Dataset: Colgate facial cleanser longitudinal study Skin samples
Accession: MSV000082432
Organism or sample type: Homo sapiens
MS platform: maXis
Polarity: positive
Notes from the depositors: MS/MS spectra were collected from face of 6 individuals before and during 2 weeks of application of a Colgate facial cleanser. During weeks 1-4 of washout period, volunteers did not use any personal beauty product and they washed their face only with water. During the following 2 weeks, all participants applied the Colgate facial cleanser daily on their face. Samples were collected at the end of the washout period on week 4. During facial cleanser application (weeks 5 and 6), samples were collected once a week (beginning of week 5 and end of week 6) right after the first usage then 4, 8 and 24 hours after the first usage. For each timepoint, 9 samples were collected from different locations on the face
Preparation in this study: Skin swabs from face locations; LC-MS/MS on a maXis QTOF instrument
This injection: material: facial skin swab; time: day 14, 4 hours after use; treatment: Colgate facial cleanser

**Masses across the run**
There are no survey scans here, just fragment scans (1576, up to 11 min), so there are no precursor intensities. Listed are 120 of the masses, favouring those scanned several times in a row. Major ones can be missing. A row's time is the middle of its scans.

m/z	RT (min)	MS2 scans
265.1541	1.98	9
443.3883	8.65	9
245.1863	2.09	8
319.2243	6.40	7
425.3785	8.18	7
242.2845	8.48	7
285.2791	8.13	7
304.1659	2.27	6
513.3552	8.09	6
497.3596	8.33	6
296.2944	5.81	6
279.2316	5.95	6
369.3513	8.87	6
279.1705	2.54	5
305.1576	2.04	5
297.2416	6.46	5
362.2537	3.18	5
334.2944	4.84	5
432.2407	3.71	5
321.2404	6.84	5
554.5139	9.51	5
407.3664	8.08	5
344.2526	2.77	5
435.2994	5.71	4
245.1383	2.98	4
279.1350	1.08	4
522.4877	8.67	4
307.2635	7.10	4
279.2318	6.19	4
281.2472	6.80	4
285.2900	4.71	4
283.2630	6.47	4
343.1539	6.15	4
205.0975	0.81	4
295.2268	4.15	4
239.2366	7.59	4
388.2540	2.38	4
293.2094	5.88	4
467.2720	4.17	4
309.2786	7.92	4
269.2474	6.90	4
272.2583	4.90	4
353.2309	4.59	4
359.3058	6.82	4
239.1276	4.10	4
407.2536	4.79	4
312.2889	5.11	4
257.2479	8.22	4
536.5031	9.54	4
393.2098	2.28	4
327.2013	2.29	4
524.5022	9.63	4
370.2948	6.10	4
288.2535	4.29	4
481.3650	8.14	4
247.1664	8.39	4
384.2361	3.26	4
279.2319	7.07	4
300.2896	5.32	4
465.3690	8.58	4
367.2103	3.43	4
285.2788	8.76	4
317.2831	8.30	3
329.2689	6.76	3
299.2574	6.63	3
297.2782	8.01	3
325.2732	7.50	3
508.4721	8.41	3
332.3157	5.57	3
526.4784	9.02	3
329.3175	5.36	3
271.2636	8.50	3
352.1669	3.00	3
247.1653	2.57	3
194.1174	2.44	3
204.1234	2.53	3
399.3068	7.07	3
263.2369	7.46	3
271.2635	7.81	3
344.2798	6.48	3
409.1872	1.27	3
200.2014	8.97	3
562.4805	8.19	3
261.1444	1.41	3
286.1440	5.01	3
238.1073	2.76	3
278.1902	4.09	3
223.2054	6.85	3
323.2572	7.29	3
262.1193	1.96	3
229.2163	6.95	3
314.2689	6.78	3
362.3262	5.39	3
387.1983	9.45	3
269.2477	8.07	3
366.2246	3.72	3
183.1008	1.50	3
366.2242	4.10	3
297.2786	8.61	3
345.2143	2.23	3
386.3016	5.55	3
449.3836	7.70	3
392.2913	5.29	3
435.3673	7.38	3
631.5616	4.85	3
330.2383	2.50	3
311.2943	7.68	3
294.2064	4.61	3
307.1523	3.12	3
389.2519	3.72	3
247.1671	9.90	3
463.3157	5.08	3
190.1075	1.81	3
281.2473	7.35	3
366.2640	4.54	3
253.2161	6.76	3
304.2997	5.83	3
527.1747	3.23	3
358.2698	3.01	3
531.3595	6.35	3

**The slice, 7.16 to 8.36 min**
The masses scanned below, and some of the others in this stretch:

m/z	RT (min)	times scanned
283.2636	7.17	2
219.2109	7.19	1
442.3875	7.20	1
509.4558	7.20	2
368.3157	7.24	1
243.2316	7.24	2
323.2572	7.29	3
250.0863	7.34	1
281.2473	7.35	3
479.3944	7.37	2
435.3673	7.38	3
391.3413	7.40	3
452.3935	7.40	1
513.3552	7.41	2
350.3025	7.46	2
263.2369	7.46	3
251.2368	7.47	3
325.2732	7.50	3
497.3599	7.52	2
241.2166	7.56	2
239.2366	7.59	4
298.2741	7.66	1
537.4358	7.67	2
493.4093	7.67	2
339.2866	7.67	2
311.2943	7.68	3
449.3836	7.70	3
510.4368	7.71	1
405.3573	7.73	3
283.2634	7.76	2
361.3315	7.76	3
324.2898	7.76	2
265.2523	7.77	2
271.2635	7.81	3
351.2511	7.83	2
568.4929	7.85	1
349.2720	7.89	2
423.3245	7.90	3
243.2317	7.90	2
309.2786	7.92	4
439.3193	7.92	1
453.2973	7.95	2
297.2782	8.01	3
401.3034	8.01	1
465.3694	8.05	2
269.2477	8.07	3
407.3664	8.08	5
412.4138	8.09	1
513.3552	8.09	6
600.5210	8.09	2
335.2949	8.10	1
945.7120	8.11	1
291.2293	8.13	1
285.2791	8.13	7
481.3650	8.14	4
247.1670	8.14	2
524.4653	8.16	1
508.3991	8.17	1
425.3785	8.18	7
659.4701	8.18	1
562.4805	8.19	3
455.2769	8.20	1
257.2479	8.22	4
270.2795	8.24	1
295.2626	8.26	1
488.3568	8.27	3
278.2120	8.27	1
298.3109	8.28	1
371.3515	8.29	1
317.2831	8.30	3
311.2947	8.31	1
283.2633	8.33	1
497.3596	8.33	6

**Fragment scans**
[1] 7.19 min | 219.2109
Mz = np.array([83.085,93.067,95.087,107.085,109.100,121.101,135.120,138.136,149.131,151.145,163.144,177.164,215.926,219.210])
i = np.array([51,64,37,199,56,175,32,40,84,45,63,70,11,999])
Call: The ion is C16H27+.
Peak formulas, by exact mass:
  m/z 219.210 precursor
  m/z 177.164 C13H21+ (C3H6 lost)
  m/z 121.101 C9H13+ (C7H14 lost)
  m/z 109.100 C8H13+
  m/z 107.085 C8H11+
  m/z 83.085 C6H11+

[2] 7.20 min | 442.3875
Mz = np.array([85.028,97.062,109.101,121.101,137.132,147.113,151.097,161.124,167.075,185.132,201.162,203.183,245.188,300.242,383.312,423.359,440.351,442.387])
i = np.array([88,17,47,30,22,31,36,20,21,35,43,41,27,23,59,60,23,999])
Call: Low-mass fragments fit 85.028 C4H5O2+.

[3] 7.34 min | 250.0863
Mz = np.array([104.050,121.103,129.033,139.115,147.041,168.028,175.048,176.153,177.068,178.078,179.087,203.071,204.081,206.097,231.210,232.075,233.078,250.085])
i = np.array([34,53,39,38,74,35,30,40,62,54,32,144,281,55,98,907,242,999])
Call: Ion C16H12NO2+, likely [M+H]+ of C16H11NO2; structure open.
Peak formulas, by exact mass:
  m/z 250.085 precursor
  m/z 232.075 C16H10NO+ (H2O lost)
  m/z 206.097 C15H12N+ (CO2 lost)
  m/z 204.081 C15H10N+ (CH2O2 lost)
  m/z 129.033 C9H5O+

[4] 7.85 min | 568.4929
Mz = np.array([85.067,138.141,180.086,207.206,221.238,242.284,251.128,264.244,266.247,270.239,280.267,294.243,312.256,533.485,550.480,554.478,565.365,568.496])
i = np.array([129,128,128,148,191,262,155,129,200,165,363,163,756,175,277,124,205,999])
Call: Tentative composition C34H66NO5+.
Peak formulas, by exact mass:
  m/z 568.496 precursor
  m/z 554.478 C33H64NO5+ (CH2 lost)
  m/z 550.480 C34H64NO4+ (H2O lost)
  m/z 312.256 C18H34NO3+
  m/z 294.243 C18H32NO2+
  m/z 266.247 C17H32NO+
  m/z 251.128 C14H19O4+
  m/z 242.284 C16H36N+
  m/z 180.086 C6H14NO5+

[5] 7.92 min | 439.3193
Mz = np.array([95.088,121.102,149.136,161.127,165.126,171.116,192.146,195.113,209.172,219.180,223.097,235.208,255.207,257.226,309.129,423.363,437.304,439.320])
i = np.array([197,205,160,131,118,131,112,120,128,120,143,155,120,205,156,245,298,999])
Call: Tentative composition C29H43O3+.

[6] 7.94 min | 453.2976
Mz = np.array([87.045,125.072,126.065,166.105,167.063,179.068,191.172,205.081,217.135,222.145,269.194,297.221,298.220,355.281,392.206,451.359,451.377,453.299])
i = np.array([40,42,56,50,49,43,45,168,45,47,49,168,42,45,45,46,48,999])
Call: Low-mass fragments fit 125.072 C6H9N2O+, 87.045 C4H7O2+.

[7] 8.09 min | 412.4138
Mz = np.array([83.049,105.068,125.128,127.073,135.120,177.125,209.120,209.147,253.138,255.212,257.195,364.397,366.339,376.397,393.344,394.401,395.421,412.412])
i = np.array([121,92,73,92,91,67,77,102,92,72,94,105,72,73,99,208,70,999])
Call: The ion is C26H54NO2+.

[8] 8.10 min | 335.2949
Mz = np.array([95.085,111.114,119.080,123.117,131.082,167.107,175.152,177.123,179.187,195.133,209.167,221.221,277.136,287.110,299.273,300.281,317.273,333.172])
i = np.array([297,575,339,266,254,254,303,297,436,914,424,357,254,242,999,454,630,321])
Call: Precursor loses 2 H2O to 299.273. Low-mass fragments fit 123.117 C9H15+, 119.080 C4H11N2O2+.

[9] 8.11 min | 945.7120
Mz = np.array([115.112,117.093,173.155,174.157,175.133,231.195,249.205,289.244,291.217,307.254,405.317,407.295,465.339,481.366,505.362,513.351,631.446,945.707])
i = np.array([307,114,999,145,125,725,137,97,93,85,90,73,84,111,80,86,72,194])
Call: Tentative composition C49H101O16+.
Structure candidates for C49H100O16 [M+H]+, most likely first:
  CCCCOC(C)COC(C)COC(C)COC(C)COC(C)COC(C)COC(C)COC(C)COC(C)COC(C)COC(C)COC(C)COC(C)COC(C)COC(C)CO, p=11%
  CCCCOCC(C)OCC(C)OCC(C)OCC(C)OCC(C)OCC(C)OCC(C)OCC(C)OCC(C)OCC(C)OCC(C)OCC(C)OCC(C)OCC(C)OCC(C)O (in silico), p=7%
  CC(C)COC(C)COC(C)COC(C)COC(C)COC(C)COC(C)COC(C)COC(C)COC(C)COC(C)COC(C)COC(C)COC(C)COC(C)COC(C)CO, p=6%
  other, p=76%
Peak formulas, by exact mass:
  m/z 945.707 precursor
  m/z 481.366 C32H49O3+
  m/z 407.295 C28H39O2+
  m/z 405.317 C29H41O+
  m/z 291.217 C15H31O5+
  m/z 249.205 C13H29O4+
  m/z 231.195 C13H27O3+
  m/z 175.133 C9H19O3+
  m/z 173.155 C10H21O2+
  m/z 115.112 C7H15O+

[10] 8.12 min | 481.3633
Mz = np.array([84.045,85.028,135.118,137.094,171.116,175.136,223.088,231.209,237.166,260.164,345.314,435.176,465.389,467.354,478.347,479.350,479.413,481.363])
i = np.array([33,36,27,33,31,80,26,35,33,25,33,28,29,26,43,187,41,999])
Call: Low-mass fragments fit 84.045 C4H6NO+. Commonly read as 84.045 (glutamate or glutamine fragment), though other structures fit.

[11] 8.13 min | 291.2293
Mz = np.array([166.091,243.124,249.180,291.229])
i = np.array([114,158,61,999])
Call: The ion is C17H32NaO2+. This ion alone may not settle the call.

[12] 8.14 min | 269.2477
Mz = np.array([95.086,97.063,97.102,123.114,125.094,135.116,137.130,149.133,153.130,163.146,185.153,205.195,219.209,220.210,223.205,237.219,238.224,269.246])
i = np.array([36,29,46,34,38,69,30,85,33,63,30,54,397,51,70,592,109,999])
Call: A weak lead: FA 16:1 methyl ester, C17H32O2, [M+H]+.
Peak formulas, by exact mass:
  m/z 269.246 precursor
  m/z 237.219 C16H29O+ (CH4O lost)
  m/z 223.205 C15H27O+ (C2H6O lost)
  m/z 219.209 C16H27+
  m/z 205.195 C15H25+
  m/z 185.153 C11H21O2+ (C6H12 lost)
  m/z 135.116 C10H15+
  m/z 97.102 C7H13+
  m/z 95.086 C7H11+

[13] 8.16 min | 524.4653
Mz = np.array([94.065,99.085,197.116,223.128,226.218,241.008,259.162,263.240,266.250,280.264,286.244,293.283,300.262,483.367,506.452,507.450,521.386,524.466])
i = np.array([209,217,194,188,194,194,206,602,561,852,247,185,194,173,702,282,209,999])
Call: A weak lead: Cer 32:2;O3, C32H61NO4, [M+H]+.

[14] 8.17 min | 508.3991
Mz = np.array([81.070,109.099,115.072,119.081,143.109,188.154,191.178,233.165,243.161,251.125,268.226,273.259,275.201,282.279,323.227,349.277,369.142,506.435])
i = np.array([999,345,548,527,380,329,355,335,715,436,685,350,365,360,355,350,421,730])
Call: Tentative composition C30H54NO5+.

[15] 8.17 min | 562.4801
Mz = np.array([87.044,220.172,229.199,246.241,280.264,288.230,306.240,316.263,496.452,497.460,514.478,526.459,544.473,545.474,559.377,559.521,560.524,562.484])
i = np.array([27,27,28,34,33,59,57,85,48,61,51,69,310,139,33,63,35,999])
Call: Tentative composition C35H64NO4+. This scan alone may not settle the call.
Peak formulas, by exact mass:
  m/z 562.484 precursor
  m/z 544.473 C35H62NO3+ (H2O lost)
  m/z 526.459 C35H60NO2+ (2 H2O lost)
  m/z 496.452 C34H58NO+
  m/z 316.263 C21H34NO+
  m/z 280.264 C18H34NO+
  m/z 246.241 C14H32NO2+
  m/z 87.044 C4H7O2+

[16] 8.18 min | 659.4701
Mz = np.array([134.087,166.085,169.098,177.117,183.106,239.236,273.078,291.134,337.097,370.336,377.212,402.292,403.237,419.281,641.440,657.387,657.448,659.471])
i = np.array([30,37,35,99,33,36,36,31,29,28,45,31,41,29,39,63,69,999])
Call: Tentative composition C34H68NaO10+. This ion alone may not settle the call.

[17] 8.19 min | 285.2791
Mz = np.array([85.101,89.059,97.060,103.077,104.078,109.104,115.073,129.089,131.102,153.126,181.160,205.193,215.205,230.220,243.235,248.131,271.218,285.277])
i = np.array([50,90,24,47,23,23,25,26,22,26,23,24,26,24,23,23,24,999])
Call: Tentative composition C18H37O2+.

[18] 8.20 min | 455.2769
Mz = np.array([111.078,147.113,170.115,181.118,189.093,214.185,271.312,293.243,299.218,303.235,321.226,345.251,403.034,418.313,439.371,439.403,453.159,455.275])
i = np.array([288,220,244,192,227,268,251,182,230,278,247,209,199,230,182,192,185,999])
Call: Tentative composition C26H40NaO5+. This ion alone may not settle the call. Some main peaks are unassigned, so the spectrum may be mixed.

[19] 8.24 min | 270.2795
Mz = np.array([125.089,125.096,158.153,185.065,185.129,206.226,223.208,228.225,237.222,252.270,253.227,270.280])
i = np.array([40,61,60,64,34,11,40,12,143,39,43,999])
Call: Tentative composition C17H36NO+. This scan alone may not settle the call.

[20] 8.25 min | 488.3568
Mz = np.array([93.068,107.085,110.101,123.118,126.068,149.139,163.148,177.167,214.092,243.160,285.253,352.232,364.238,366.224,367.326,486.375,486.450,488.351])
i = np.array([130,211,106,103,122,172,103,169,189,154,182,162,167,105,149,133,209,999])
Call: Low-mass fragments fit 163.148 C12H19+, 149.139 C5H17N4O+, 123.118 C9H15+.

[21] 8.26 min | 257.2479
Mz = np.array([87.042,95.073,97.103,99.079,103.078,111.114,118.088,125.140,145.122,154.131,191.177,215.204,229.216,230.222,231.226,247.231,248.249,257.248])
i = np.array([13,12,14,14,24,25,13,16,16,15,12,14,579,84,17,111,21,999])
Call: [M+H]+ of C16H32O2; a weak lead is Ethyl myristate, CCCCCCCCCCCCCC(=O)OCC or something close to it. Class: Fatty Acyls.
Peak formulas, by exact mass:
  m/z 257.248 precursor
  m/z 229.216 C14H29O2+ (C2H4 lost)

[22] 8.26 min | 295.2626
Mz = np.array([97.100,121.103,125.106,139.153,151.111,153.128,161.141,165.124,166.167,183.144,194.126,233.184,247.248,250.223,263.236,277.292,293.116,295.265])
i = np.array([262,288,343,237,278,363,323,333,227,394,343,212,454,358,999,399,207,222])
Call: Ion C19H35O2+, likely [M+H]+ of C19H34O2; structure open. Some main peaks are unassigned, so the spectrum may be mixed.

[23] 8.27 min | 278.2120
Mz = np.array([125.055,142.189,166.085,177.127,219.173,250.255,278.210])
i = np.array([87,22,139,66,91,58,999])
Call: Tentative composition C17H28NO2+.

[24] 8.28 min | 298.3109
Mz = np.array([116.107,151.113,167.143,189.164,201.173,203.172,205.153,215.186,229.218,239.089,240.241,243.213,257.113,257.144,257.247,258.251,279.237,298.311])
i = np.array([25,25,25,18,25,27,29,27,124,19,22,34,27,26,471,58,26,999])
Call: Tentative composition C19H40NO+.

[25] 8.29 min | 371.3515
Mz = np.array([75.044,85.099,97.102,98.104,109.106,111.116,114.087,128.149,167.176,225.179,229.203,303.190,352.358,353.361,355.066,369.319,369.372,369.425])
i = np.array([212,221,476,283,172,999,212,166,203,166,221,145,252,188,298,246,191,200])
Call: Tentative composition C23H47O3+.

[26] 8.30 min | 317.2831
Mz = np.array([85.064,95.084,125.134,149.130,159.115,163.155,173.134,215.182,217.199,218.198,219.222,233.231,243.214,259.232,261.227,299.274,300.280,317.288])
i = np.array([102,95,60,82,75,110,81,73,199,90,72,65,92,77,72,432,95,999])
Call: Precursor loses H2O to 299.274.

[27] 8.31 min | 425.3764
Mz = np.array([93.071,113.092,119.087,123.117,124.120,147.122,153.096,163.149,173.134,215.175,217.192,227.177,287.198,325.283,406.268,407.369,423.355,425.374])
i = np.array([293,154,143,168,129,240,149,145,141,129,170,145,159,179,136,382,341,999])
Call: Precursor loses H2O to 407.369. Low-mass fragments fit 163.149 C12H19+, 123.117 C9H15+, 93.071 C7H9+.

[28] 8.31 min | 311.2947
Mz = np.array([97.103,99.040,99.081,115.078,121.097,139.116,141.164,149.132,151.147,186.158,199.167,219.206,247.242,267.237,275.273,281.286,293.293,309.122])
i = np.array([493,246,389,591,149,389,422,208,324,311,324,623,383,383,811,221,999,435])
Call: Tentative composition C20H39O2+. Some main peaks are unassigned, so the spectrum may be mixed.

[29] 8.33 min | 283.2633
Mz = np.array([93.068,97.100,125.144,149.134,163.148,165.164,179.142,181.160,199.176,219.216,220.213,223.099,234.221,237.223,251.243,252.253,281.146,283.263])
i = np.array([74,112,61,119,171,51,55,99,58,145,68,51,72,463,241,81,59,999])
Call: Likely the lipid FA 16:1 ethyl ester (C18H34O2, [M+H]+).

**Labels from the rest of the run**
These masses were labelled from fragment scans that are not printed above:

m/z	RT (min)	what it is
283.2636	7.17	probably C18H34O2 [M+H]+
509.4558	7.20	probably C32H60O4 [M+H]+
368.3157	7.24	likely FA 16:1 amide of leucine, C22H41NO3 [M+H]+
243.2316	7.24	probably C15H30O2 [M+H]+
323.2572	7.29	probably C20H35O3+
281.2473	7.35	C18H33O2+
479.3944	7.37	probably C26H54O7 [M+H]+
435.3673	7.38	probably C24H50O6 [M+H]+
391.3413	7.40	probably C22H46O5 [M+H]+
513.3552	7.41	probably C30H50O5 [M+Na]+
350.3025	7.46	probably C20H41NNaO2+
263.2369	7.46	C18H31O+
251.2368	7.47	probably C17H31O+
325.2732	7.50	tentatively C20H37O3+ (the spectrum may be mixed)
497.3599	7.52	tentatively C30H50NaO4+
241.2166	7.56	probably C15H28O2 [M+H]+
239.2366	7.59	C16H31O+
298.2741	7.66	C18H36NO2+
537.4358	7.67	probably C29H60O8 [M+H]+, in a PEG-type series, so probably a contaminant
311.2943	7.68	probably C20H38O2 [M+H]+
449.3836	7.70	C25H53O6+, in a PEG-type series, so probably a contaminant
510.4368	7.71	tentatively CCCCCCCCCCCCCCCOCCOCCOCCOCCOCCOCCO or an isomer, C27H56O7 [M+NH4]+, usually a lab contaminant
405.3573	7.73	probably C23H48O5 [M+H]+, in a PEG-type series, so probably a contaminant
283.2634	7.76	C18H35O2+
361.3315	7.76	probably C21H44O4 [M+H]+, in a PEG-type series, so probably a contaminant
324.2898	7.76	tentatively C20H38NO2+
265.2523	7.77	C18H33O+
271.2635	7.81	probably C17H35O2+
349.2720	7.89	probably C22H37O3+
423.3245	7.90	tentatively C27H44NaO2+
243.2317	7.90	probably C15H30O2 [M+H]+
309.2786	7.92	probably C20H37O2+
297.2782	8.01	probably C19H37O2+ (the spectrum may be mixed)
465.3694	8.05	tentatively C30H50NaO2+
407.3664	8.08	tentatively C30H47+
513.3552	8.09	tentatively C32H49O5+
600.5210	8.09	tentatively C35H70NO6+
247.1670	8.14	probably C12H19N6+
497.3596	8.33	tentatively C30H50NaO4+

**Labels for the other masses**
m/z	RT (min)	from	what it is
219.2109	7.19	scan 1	C16H27+
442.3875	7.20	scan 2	unknown
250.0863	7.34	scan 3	probably C16H11NO2 [M+H]+
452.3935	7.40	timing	probably [M+NH4]+ of the molecule that gives 435.3673 (C24H50O6)
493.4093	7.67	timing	probably [M+H]+ of the molecule that gives 510.4368 (tentatively CCCCCCCCCCCCCCCOCCOCCOCCOCCOCCOCCO or an isomer), usually a lab contaminant
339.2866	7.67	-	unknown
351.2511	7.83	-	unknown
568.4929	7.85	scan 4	tentatively C34H66NO5+
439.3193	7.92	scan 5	tentatively C29H43O3+
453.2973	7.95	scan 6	unknown
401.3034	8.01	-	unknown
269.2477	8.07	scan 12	tentatively FA 16:1 methyl ester, C17H32O2 [M+H]+
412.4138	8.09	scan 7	probably C26H54NO2+
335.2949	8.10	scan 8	unknown
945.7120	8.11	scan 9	tentatively C49H101O16+
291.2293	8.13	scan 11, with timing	probably [M+Na]+ of the molecule that gives 269.2477 (tentatively FA 16:1 methyl ester)
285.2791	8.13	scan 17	tentatively C18H37O2+
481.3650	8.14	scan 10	unknown
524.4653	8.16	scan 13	tentatively Cer 32:2;O3, C32H61NO4 [M+H]+
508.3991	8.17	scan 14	tentatively C30H54NO5+
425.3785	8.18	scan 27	unknown
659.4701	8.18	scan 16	tentatively C34H68NaO10+
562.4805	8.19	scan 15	tentatively C35H64NO4+
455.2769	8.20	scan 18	tentatively C26H40NaO5+ (the spectrum may be mixed)
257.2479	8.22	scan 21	tentatively Ethyl myristate or an isomer, C16H32O2 [M+H]+
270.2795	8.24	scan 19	tentatively C17H36NO+
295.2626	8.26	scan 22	probably C19H34O2 [M+H]+ (the spectrum may be mixed)
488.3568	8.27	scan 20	unknown
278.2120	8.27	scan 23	tentatively C17H28NO2+
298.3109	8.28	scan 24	tentatively C19H40NO+
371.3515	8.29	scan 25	tentatively C23H47O3+
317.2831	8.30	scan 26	unknown
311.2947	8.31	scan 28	tentatively C20H39O2+ (the spectrum may be mixed)
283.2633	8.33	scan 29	likely FA 16:1 ethyl ester, C18H34O2 [M+H]+

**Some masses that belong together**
- At 7.38 min, 2 masses probably come from one molecule, C24H50O6: 435.3673 [M+H]+ and 452.3935 [M+NH4]+.
- At 7.71 min, 2 masses probably come from one molecule, tentatively CCCCCCCCCCCCCCCOCCOCCOCCOCCOCCOCCO or an isomer (C27H56O7), usually a lab contaminant: 510.4368 [M+NH4]+ and 493.4093 [M+H]+.
- At 8.07 min, 2 masses probably come from one molecule, tentatively FA 16:1 methyl ester (C17H32O2): 269.2477 [M+H]+ and 291.2293 [M+Na]+.